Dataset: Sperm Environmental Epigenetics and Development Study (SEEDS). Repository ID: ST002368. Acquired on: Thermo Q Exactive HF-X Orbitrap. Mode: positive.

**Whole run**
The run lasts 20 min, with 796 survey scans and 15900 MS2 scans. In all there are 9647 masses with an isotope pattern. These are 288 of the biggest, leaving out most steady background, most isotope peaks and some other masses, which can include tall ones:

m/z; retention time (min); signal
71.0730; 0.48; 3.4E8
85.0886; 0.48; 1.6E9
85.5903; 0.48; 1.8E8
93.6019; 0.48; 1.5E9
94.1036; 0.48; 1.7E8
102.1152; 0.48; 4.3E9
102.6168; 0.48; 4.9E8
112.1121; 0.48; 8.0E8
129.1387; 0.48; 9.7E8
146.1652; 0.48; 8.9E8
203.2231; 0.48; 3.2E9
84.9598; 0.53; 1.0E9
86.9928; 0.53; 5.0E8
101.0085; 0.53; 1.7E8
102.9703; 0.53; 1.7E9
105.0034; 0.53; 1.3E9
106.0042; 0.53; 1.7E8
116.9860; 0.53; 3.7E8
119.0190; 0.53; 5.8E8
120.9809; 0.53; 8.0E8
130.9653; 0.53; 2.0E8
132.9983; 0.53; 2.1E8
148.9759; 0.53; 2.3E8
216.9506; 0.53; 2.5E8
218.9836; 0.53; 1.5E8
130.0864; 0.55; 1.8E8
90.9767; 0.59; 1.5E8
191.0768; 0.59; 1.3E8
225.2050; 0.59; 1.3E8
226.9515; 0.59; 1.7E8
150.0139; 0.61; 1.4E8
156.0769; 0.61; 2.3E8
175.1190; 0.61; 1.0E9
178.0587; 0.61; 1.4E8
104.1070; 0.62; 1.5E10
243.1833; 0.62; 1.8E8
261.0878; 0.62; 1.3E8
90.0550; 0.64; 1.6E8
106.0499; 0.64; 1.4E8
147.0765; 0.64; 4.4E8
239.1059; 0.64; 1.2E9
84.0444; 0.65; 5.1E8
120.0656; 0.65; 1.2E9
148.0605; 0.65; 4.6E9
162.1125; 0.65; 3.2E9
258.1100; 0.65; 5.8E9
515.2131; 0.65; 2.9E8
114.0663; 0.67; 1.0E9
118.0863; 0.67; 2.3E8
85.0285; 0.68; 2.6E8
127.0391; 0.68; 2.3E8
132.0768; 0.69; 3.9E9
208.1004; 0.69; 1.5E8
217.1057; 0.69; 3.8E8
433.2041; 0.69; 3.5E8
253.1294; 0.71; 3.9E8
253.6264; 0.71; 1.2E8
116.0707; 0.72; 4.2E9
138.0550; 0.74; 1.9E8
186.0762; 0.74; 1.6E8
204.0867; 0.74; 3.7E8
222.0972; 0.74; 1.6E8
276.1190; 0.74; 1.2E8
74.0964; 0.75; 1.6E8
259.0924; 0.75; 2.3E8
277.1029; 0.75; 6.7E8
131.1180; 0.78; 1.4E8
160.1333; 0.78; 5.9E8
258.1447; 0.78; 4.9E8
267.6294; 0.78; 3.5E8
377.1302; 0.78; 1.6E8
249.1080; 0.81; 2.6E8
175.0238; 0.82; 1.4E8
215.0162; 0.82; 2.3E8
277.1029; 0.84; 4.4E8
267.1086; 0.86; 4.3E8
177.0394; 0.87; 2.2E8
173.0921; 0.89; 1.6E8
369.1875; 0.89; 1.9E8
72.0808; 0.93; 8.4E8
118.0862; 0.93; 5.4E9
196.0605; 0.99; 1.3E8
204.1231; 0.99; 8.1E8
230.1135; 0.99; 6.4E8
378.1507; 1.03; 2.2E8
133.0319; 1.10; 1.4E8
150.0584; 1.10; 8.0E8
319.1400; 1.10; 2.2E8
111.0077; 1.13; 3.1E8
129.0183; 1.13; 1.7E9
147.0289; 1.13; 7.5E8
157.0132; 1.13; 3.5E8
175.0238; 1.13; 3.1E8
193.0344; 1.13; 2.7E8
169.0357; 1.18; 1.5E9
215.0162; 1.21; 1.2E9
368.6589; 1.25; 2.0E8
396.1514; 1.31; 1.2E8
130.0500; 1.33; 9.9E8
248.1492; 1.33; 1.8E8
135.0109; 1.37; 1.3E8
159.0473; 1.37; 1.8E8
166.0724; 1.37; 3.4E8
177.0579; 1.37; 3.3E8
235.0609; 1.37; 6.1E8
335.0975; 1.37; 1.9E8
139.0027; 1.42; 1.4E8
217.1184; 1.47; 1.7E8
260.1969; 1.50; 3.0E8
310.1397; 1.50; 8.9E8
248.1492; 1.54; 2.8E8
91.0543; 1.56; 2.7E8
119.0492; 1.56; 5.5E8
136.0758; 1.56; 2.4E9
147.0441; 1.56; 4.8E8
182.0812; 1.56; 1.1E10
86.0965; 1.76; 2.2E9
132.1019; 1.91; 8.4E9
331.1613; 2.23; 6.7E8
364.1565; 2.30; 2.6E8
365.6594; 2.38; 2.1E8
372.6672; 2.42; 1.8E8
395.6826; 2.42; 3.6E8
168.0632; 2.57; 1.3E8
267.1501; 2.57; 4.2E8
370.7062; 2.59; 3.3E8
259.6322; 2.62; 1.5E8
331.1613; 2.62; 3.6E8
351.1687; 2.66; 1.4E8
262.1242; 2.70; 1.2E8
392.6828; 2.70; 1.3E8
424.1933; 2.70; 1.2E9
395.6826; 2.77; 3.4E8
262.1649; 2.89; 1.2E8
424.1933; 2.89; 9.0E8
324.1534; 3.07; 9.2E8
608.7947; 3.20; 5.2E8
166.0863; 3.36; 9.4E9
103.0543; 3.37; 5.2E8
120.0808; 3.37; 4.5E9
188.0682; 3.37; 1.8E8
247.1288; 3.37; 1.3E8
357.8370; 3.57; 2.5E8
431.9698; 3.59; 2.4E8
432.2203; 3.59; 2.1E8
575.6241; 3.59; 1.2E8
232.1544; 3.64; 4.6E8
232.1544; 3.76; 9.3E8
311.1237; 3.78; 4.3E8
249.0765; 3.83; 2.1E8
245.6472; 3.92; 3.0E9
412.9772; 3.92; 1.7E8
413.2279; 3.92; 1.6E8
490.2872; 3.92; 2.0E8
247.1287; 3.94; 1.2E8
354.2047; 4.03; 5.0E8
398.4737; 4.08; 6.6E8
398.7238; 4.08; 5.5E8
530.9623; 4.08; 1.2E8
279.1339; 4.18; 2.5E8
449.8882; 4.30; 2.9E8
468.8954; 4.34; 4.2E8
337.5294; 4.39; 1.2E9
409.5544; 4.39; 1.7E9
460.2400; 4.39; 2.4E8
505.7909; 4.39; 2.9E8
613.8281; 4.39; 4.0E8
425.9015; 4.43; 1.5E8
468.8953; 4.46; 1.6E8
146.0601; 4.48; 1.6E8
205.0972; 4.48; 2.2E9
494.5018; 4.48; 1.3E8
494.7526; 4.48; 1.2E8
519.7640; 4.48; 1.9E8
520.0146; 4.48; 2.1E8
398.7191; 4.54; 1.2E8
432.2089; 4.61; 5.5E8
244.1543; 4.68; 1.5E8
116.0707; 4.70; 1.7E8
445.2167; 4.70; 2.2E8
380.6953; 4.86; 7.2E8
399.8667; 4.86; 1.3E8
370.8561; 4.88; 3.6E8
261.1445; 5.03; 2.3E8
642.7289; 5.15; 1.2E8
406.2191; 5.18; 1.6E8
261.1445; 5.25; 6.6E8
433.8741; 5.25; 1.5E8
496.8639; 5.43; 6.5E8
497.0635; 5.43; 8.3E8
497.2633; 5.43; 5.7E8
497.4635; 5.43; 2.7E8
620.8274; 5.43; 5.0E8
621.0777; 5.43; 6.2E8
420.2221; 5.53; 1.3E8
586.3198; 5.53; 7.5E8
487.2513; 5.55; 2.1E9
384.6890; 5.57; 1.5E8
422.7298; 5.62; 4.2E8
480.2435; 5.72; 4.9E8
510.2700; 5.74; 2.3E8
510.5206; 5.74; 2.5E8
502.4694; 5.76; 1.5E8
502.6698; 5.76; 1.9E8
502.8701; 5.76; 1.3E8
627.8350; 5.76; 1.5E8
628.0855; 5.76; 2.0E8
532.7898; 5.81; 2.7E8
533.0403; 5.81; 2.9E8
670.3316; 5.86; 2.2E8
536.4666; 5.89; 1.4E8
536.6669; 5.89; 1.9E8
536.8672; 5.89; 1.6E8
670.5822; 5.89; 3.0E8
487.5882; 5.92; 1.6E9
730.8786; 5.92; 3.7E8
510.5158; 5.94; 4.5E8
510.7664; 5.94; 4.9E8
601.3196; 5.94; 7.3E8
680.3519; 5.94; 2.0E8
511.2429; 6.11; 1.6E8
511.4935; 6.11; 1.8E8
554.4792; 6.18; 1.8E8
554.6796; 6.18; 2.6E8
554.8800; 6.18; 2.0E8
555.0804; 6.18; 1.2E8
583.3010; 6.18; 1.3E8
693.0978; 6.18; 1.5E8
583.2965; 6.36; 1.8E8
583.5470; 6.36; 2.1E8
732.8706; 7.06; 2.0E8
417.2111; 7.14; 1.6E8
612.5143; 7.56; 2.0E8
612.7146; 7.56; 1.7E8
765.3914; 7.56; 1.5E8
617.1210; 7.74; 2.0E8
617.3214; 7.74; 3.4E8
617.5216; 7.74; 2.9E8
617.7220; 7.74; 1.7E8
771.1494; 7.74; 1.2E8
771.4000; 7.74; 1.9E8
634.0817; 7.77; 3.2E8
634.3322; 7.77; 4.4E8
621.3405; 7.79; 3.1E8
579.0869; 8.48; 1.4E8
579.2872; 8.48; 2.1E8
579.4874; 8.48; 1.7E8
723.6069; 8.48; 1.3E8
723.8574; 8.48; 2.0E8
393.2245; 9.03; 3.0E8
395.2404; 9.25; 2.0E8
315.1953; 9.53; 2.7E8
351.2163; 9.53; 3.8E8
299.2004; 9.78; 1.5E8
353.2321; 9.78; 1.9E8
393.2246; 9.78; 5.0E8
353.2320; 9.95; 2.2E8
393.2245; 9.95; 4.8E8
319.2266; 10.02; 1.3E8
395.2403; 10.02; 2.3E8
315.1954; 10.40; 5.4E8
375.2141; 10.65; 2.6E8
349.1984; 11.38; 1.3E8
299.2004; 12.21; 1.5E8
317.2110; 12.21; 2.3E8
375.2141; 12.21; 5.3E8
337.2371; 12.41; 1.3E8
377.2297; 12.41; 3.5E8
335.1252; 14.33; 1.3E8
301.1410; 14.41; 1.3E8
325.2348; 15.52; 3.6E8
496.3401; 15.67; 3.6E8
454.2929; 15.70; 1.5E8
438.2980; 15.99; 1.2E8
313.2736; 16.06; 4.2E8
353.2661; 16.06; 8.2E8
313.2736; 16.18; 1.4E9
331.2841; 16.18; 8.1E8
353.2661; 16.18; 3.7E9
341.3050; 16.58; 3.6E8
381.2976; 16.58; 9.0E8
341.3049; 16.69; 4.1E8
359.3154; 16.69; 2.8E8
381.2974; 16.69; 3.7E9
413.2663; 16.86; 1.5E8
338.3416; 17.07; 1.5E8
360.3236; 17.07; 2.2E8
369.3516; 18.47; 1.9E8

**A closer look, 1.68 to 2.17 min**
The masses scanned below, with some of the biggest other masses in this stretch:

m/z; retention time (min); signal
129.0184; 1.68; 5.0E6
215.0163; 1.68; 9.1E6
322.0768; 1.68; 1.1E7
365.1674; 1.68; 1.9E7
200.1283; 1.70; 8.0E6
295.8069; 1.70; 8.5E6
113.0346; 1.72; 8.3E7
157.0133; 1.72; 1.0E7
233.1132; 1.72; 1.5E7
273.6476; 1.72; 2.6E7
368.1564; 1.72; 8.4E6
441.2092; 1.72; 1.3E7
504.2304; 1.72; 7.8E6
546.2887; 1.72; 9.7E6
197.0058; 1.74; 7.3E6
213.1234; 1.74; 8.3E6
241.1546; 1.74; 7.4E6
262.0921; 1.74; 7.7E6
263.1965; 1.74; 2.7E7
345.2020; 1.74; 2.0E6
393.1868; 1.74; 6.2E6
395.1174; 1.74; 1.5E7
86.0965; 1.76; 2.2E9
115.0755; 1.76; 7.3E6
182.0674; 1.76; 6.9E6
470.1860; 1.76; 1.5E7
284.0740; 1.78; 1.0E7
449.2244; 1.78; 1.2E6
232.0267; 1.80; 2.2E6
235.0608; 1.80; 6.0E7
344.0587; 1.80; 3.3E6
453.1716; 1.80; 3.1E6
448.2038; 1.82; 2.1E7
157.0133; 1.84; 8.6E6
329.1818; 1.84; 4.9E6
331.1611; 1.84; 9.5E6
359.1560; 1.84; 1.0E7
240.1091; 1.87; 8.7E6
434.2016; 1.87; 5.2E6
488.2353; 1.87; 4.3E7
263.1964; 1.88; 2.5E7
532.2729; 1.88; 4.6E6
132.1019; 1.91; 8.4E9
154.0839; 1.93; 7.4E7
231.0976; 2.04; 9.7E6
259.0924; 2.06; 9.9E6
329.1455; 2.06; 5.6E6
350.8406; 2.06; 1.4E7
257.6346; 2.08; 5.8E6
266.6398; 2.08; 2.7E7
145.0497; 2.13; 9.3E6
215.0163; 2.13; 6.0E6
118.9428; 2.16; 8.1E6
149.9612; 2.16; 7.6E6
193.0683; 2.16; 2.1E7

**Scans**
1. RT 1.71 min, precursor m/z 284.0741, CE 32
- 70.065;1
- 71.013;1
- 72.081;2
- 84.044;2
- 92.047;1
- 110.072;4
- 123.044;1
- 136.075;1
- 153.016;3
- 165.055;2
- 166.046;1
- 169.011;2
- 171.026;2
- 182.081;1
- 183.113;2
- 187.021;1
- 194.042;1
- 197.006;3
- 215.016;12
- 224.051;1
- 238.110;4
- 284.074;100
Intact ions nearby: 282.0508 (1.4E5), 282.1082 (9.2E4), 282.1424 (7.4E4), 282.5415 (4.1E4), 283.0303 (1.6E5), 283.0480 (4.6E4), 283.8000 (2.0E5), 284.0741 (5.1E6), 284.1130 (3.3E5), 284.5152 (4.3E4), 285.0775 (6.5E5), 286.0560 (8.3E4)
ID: Likely formula C10H15NO7 ([M+Na]+, ion C10H15NNaO7+). Estimated probability 0.75.

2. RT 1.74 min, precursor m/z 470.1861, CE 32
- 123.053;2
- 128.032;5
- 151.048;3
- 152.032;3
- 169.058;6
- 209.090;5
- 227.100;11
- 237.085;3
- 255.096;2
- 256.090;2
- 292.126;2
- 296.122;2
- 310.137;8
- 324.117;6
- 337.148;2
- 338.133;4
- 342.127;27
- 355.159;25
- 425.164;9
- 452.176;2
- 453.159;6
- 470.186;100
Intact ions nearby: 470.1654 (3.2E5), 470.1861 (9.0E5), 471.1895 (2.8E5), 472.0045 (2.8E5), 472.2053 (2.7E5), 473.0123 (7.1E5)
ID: Likely formula C17H29N5O9 ([M+Na]+, ion C17H29N5NaO9+). Estimated probability 0.99.
Structure candidates for C17H29N5O9 [M+Na]+, most likely first:
- CC(C)C(NC(=O)C(N)CC(=O)O)C(=O)NC(CO)C(=O)NC(CCC(N)=O)C(=O)O (in silico), p=14%
- other, p=86%

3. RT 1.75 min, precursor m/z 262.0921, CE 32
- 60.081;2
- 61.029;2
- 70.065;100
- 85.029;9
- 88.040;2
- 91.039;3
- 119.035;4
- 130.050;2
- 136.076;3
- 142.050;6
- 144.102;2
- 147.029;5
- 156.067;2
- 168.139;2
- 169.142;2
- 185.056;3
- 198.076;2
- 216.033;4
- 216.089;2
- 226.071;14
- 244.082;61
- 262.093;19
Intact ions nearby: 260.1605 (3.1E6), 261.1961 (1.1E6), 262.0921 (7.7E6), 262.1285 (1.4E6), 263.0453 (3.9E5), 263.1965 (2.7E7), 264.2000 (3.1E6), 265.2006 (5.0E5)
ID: Peaks explained: 244.082 C10H14NO6+, 226.071 C10H12NO5+, 70.065 C4H8N+. Composition C10H16NO7+; not identified further. Estimated probability 0.98. Likely class: Carboxylic acids and derivatives.

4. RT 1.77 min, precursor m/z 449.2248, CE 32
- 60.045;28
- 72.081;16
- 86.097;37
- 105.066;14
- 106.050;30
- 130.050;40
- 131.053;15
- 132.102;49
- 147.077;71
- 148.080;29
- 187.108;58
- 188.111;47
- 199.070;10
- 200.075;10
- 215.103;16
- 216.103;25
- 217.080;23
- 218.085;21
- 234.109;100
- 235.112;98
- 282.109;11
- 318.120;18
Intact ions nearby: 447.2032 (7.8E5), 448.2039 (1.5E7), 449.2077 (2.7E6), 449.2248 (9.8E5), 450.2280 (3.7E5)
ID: Best ion formula, uncertain: C18H33N4O9+. This spectrum alone may not be enough to confirm it. Estimated probability 0.70. The spectrum may be mixed.

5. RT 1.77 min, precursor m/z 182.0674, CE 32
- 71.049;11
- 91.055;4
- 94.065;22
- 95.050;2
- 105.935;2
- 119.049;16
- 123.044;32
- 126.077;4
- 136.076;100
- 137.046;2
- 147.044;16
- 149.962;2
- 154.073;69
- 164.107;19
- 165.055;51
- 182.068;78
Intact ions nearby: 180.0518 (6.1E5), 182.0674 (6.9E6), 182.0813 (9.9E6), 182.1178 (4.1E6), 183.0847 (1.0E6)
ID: Neutral losses: CO to 154.073. Composition C6H8N5O2+; not identified further. The spectrum may be mixed.

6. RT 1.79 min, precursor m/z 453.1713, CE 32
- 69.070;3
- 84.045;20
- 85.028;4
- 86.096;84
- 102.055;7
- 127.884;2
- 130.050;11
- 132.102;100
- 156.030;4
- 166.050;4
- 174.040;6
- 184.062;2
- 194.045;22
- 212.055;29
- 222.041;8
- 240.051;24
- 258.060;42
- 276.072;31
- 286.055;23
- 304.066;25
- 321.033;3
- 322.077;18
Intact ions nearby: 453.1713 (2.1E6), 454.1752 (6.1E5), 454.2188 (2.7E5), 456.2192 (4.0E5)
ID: Assigned product ions: 258.060 C10H12NO7+, 132.102 C6H14NO2+, 86.096 C5H12N+. Best ion formula, uncertain: C17H29N2O12+. Estimated probability 0.70. Likely class: Carboxylic acids and derivatives.

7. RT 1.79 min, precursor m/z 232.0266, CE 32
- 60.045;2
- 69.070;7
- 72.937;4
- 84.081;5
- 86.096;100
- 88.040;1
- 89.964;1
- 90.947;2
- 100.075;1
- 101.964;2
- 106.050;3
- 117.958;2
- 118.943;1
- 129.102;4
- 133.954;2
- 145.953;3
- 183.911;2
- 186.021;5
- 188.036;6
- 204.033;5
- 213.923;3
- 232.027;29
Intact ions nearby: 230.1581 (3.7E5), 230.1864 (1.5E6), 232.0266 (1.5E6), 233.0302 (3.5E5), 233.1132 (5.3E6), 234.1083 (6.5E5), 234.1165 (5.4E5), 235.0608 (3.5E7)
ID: Reads as inorganic or metal-containing ion. This scan alone may not settle the call. Estimated probability 0.78.

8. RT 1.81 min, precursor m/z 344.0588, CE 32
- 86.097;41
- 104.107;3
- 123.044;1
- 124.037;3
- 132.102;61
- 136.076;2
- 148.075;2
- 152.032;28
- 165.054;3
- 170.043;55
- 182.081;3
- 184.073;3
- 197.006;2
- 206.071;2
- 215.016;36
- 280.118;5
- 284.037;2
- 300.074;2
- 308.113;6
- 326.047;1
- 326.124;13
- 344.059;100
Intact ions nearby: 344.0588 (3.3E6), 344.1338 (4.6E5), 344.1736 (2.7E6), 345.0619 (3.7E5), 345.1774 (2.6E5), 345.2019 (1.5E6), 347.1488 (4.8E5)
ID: Neutral losses: C5H7NO3 to 215.016. Likely formula C11H15NO10 ([M+Na]+, ion C11H15NNaO10+). Estimated probability 0.88. Likely class: Carboxylic acids and derivatives. This scan alone may not settle the call.
Structure candidates for C11H15NO10 [M+Na]+, most likely first:
- O=C(O)CCC(NC(=O)CC(O)(CC(=O)O)C(=O)O)C(=O)O, p=16%
- O=C(O)CCC(NC(=O)C(O)(CC(=O)O)CC(=O)O)C(=O)O, p=5%
- other, p=79%

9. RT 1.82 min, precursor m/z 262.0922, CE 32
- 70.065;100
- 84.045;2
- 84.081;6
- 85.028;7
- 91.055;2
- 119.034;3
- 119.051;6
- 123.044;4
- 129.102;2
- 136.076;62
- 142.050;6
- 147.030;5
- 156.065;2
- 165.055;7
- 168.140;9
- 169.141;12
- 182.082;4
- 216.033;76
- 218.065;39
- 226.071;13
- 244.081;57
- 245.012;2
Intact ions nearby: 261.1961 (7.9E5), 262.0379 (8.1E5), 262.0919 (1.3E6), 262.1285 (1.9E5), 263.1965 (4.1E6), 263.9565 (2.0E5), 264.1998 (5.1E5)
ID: Neutral losses: H2O to 244.081, 2 H2O to 226.071. Tentatively Dihydrobiopterin, CC(O)C(O)C1=Nc2c([nH]c(N)nc2=O)NC1 (C9H13N5O3, [M+Na]+). This ion alone may not settle the call. Estimated probability 0.69.

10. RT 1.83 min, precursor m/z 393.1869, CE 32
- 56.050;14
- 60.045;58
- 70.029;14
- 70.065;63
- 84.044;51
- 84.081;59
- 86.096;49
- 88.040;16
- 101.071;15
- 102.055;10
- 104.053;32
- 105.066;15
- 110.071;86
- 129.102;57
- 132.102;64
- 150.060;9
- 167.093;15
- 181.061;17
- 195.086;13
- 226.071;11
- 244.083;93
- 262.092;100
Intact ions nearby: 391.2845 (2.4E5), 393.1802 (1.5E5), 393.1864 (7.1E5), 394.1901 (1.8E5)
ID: Best ion formula, uncertain: C16H29N2O9+. This spectrum alone may not be enough to confirm it. Estimated probability 0.74.

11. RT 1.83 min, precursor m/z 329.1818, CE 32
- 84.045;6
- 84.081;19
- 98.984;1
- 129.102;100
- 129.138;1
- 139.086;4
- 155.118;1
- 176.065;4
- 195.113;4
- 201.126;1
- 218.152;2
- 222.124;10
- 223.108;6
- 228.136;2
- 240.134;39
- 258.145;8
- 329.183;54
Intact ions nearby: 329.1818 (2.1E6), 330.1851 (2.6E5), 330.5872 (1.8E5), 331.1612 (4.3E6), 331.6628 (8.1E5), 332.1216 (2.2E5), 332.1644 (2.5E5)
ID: Composition C14H25N4O5+; not identified further. Estimated probability 1.00.

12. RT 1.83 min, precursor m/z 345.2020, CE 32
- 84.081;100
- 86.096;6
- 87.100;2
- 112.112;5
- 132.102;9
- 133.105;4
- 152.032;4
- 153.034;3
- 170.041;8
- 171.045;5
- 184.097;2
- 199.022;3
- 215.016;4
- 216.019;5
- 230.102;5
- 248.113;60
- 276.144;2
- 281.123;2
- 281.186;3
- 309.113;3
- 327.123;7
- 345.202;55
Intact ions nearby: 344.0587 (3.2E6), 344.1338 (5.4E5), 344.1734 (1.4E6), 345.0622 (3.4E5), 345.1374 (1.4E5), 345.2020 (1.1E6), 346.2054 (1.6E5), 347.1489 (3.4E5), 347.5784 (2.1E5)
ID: Ranked ion formulas (unconfirmed): C16H29N2O6+, score 0.51. If right, neutral C16H28N2O6, [M+H]+. Assuming C16H29N2O6+: assigned ions: 248.113 C10H18NO6+, 84.081 C5H10N+. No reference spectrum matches.

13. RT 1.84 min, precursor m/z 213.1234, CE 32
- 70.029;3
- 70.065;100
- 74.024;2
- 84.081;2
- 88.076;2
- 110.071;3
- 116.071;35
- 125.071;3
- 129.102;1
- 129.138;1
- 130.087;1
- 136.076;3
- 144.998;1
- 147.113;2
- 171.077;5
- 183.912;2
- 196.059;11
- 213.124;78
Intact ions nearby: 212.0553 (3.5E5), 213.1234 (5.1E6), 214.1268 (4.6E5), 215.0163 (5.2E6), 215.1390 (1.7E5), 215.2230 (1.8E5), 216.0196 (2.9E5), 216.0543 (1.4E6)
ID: Peaks explained: 171.077 C7H11N2O3+, 116.071 C5H10NO2+, 70.065 C4H8N+. Tentatively Pro-Pro, O=C(O)C1CCCN1C(=O)C1CCCN1 or a related isomer (C10H16N2O3, [M+H]+). Estimated probability 0.60. Likely class: Carboxylic acids and derivatives.

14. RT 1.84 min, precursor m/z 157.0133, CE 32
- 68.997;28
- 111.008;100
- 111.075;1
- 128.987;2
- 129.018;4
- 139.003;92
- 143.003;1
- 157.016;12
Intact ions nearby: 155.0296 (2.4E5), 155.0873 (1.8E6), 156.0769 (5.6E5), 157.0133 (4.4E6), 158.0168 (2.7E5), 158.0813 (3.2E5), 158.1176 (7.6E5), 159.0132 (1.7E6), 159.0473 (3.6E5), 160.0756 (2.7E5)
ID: Assigned product ions: 111.008 C5H3O3+, 68.997 C3HO2+. Composition C6H5O5+; not identified further. Estimated probability 1.00.

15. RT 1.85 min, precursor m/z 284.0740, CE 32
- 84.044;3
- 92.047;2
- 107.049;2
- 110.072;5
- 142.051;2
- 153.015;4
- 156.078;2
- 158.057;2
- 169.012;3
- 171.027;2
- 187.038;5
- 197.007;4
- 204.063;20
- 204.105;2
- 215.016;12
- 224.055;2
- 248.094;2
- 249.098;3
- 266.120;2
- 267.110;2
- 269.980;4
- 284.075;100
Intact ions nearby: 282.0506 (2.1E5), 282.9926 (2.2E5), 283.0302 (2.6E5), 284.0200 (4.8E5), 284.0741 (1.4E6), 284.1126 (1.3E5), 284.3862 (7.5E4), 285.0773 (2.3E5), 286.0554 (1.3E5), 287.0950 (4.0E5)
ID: Likely formula C10H15NO7 ([M+Na]+, ion C10H15NNaO7+). This scan alone may not settle the call. Estimated probability 0.70.

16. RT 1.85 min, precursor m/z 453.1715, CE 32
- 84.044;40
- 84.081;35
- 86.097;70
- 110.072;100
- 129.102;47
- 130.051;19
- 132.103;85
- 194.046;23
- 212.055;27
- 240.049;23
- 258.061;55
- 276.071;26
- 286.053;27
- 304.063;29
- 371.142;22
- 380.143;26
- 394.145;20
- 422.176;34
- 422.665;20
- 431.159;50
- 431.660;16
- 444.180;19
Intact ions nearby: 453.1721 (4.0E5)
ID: By mass alone: 129.102 C6H13N2O+, 110.072 C5H8N3+, 86.097 C5H12N+, 84.081 C5H10N+, 84.044 C4H6NO+. Often a marker: 110.072 (histidine immonium), 86.097 (leucine or isoleucine immonium), 84.081 (lysine or pipecolate immonium); isomers are possible. No formula scored well. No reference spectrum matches.

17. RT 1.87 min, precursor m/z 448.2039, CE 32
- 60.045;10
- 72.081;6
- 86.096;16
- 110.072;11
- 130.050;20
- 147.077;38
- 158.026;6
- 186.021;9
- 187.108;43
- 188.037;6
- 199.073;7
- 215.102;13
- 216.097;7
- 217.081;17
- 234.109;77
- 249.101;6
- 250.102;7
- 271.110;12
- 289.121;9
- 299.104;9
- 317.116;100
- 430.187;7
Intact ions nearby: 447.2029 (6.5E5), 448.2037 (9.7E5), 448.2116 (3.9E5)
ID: Likely formula C17H29N5O9 ([M+H]+, ion C17H30N5O9+). Estimated probability 0.99. Likely class: Polypeptides.
Structure candidates for C17H29N5O9 [M+H]+, most likely first:
- CC(C)C(NC(=O)C(N)CC(=O)O)C(=O)NC(CO)C(=O)NC(CCC(N)=O)C(=O)O (in silico), p=21%
- other, p=79%

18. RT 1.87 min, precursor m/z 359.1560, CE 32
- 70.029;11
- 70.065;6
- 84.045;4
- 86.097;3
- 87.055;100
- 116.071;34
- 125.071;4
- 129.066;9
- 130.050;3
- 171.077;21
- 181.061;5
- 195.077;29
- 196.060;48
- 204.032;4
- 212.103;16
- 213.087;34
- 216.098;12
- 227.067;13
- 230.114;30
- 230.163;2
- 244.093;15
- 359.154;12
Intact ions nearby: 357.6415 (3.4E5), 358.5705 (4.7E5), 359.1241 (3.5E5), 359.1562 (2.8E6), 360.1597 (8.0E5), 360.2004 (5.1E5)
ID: Fragment formulas: 230.114 C9H16N3O4+, 213.087 C9H13N2O4+, 196.060 C9H10NO4+, 195.077 C9H11N2O3+, 116.071 C5H10NO2+, 87.055 C3H7N2O+. Likely formula C14H22N4O7 ([M+H]+, ion C14H23N4O7+). Estimated probability 1.00.
Structure candidates for C14H22N4O7 [M+H]+, most likely first:
- Glu-Asn-Pro, NC(=O)CC(NC(=O)C(N)CCC(=O)O)C(=O)N1CCCC1C(=O)O, p=7%
- NC(=O)CC(NC(=O)CCC(N)C(=O)O)C(=O)N1CCCC1C(=O)O (in silico), p=6%
- other, p=87%

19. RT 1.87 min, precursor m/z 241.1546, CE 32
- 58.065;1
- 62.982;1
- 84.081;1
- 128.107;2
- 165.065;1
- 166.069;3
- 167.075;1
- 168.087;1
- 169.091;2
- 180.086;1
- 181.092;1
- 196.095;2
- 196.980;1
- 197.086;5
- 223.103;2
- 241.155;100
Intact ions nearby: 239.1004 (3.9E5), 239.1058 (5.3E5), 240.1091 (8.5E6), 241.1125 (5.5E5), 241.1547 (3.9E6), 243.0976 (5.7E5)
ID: Composition C12H21N2O3+; not identified further. This scan alone may not settle the call.

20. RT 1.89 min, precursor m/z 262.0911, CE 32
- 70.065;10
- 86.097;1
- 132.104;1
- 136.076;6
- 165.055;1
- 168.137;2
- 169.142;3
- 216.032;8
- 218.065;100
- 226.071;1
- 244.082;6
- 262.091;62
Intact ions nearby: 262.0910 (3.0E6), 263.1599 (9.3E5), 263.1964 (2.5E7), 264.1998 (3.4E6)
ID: Comes out with scan 10, whose fragments include this mass, so it may be a piece formed before the scan. Going by this scan only: Fragment formulas: 244.082 C9H11N5NaO2+, 218.065 C7H9N5NaO2+, 70.065 C4H8N+. Tentatively Dihydrobiopterin, CC(O)C(O)C1=Nc2c([nH]c(N)nc2=O)NC1 (C9H13N5O3, [M+Na]+). Estimated probability 0.62.
Structure candidates for C9H13N5O3 [M+Na]+, most likely first:
- Dihydrobiopterin, CC(O)C(O)C1=Nc2c([nH]c(N)nc2=O)NC1, p=62%
- other, p=38%

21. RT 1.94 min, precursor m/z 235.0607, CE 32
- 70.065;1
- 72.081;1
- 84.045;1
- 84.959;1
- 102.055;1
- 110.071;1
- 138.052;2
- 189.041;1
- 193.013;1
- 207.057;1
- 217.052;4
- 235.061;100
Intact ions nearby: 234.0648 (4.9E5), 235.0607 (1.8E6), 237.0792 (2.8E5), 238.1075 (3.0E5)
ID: Probably not a sample metabolite as such: iron adduct ion, FeC6H17N3O3+. This scan alone may not settle the call. Estimated probability 0.80.

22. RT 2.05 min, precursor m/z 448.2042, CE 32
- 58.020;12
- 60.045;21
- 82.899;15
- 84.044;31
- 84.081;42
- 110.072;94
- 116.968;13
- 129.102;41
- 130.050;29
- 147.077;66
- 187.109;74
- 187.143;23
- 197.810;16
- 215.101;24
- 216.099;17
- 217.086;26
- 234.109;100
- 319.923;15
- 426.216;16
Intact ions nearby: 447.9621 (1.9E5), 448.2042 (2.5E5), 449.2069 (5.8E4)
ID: Fragments: 234.109 C8H16N3O5+, 110.072 C5H8N3+. Likely formula C17H29N5O9 ([M+H]+, ion C17H30N5O9+). Estimated probability 0.95. Likely class: Polypeptides.
Structure candidates for C17H29N5O9 [M+H]+, most likely first:
- CC(C)C(NC(=O)C(N)CC(=O)O)C(=O)NC(CO)C(=O)NC(CCC(N)=O)C(=O)O (in silico), p=15%
- other, p=85%

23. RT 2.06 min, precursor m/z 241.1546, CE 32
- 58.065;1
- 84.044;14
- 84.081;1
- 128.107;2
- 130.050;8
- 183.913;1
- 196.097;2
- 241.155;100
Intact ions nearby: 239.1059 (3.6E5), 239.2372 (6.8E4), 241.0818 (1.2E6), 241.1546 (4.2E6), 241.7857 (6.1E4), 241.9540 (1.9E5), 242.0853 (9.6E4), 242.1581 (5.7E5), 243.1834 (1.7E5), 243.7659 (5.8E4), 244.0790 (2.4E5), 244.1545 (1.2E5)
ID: Composition C12H21N2O3+; not identified further. Estimated probability 0.98.

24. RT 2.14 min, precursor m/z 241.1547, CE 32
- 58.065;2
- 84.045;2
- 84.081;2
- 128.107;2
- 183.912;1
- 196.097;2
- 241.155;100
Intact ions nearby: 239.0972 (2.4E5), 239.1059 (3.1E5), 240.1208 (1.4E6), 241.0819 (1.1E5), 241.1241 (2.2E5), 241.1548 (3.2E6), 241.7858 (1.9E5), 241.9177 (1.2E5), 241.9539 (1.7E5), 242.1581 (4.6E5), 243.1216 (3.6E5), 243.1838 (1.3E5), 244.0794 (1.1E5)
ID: Best ion formula, uncertain: C12H21N2O3+. Estimated probability 0.86.

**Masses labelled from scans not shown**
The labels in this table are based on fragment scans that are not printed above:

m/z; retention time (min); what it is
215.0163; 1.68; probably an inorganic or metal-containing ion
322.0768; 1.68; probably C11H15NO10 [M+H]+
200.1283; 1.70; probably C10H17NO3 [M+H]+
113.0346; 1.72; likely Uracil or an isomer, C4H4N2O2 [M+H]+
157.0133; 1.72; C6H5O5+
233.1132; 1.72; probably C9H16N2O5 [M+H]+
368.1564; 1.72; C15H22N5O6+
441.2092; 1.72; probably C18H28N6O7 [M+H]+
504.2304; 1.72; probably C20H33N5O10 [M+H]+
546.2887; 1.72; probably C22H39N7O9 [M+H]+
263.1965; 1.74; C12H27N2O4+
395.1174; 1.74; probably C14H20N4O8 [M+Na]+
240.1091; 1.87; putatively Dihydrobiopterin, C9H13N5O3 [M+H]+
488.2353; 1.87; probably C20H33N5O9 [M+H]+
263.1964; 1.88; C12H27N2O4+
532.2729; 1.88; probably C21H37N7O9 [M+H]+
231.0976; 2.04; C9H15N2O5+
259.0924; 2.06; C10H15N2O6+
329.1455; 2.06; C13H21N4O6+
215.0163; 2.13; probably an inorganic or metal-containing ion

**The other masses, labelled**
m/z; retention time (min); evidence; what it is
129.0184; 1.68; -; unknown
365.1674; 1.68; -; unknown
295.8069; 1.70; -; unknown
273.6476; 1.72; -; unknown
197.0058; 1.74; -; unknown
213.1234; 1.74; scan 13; tentatively Pro-Pro or an isomer, C10H16N2O3 [M+H]+
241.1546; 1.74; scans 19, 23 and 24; probably C12H21N2O3+
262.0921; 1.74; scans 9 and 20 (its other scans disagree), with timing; tentatively Dihydrobiopterin, C9H13N5O3 [M+Na]+, though it may just be an in-source fragment of the molecule that gives 393.1868 (tentatively C16H29N2O9+)
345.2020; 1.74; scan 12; unknown
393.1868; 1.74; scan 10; tentatively C16H29N2O9+
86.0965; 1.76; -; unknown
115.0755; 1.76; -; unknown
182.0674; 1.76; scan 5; probably C6H8N5O2+ (the spectrum may be mixed)
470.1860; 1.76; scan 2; probably C17H29N5O9 [M+Na]+
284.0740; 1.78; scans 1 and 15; probably C10H15NO7 [M+Na]+
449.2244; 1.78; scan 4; tentatively C18H33N4O9+ (the spectrum may be mixed)
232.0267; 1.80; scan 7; probably an inorganic or metal-containing ion
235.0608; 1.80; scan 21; probably an iron adduct ion
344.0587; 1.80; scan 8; probably C11H15NO10 [M+Na]+
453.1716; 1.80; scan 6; tentatively C17H29N2O12+
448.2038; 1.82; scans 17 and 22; probably C17H29N5O9 [M+H]+
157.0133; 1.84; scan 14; C6H5O5+
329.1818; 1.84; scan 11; C14H25N4O5+
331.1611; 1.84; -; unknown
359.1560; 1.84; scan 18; probably C14H22N4O7 [M+H]+
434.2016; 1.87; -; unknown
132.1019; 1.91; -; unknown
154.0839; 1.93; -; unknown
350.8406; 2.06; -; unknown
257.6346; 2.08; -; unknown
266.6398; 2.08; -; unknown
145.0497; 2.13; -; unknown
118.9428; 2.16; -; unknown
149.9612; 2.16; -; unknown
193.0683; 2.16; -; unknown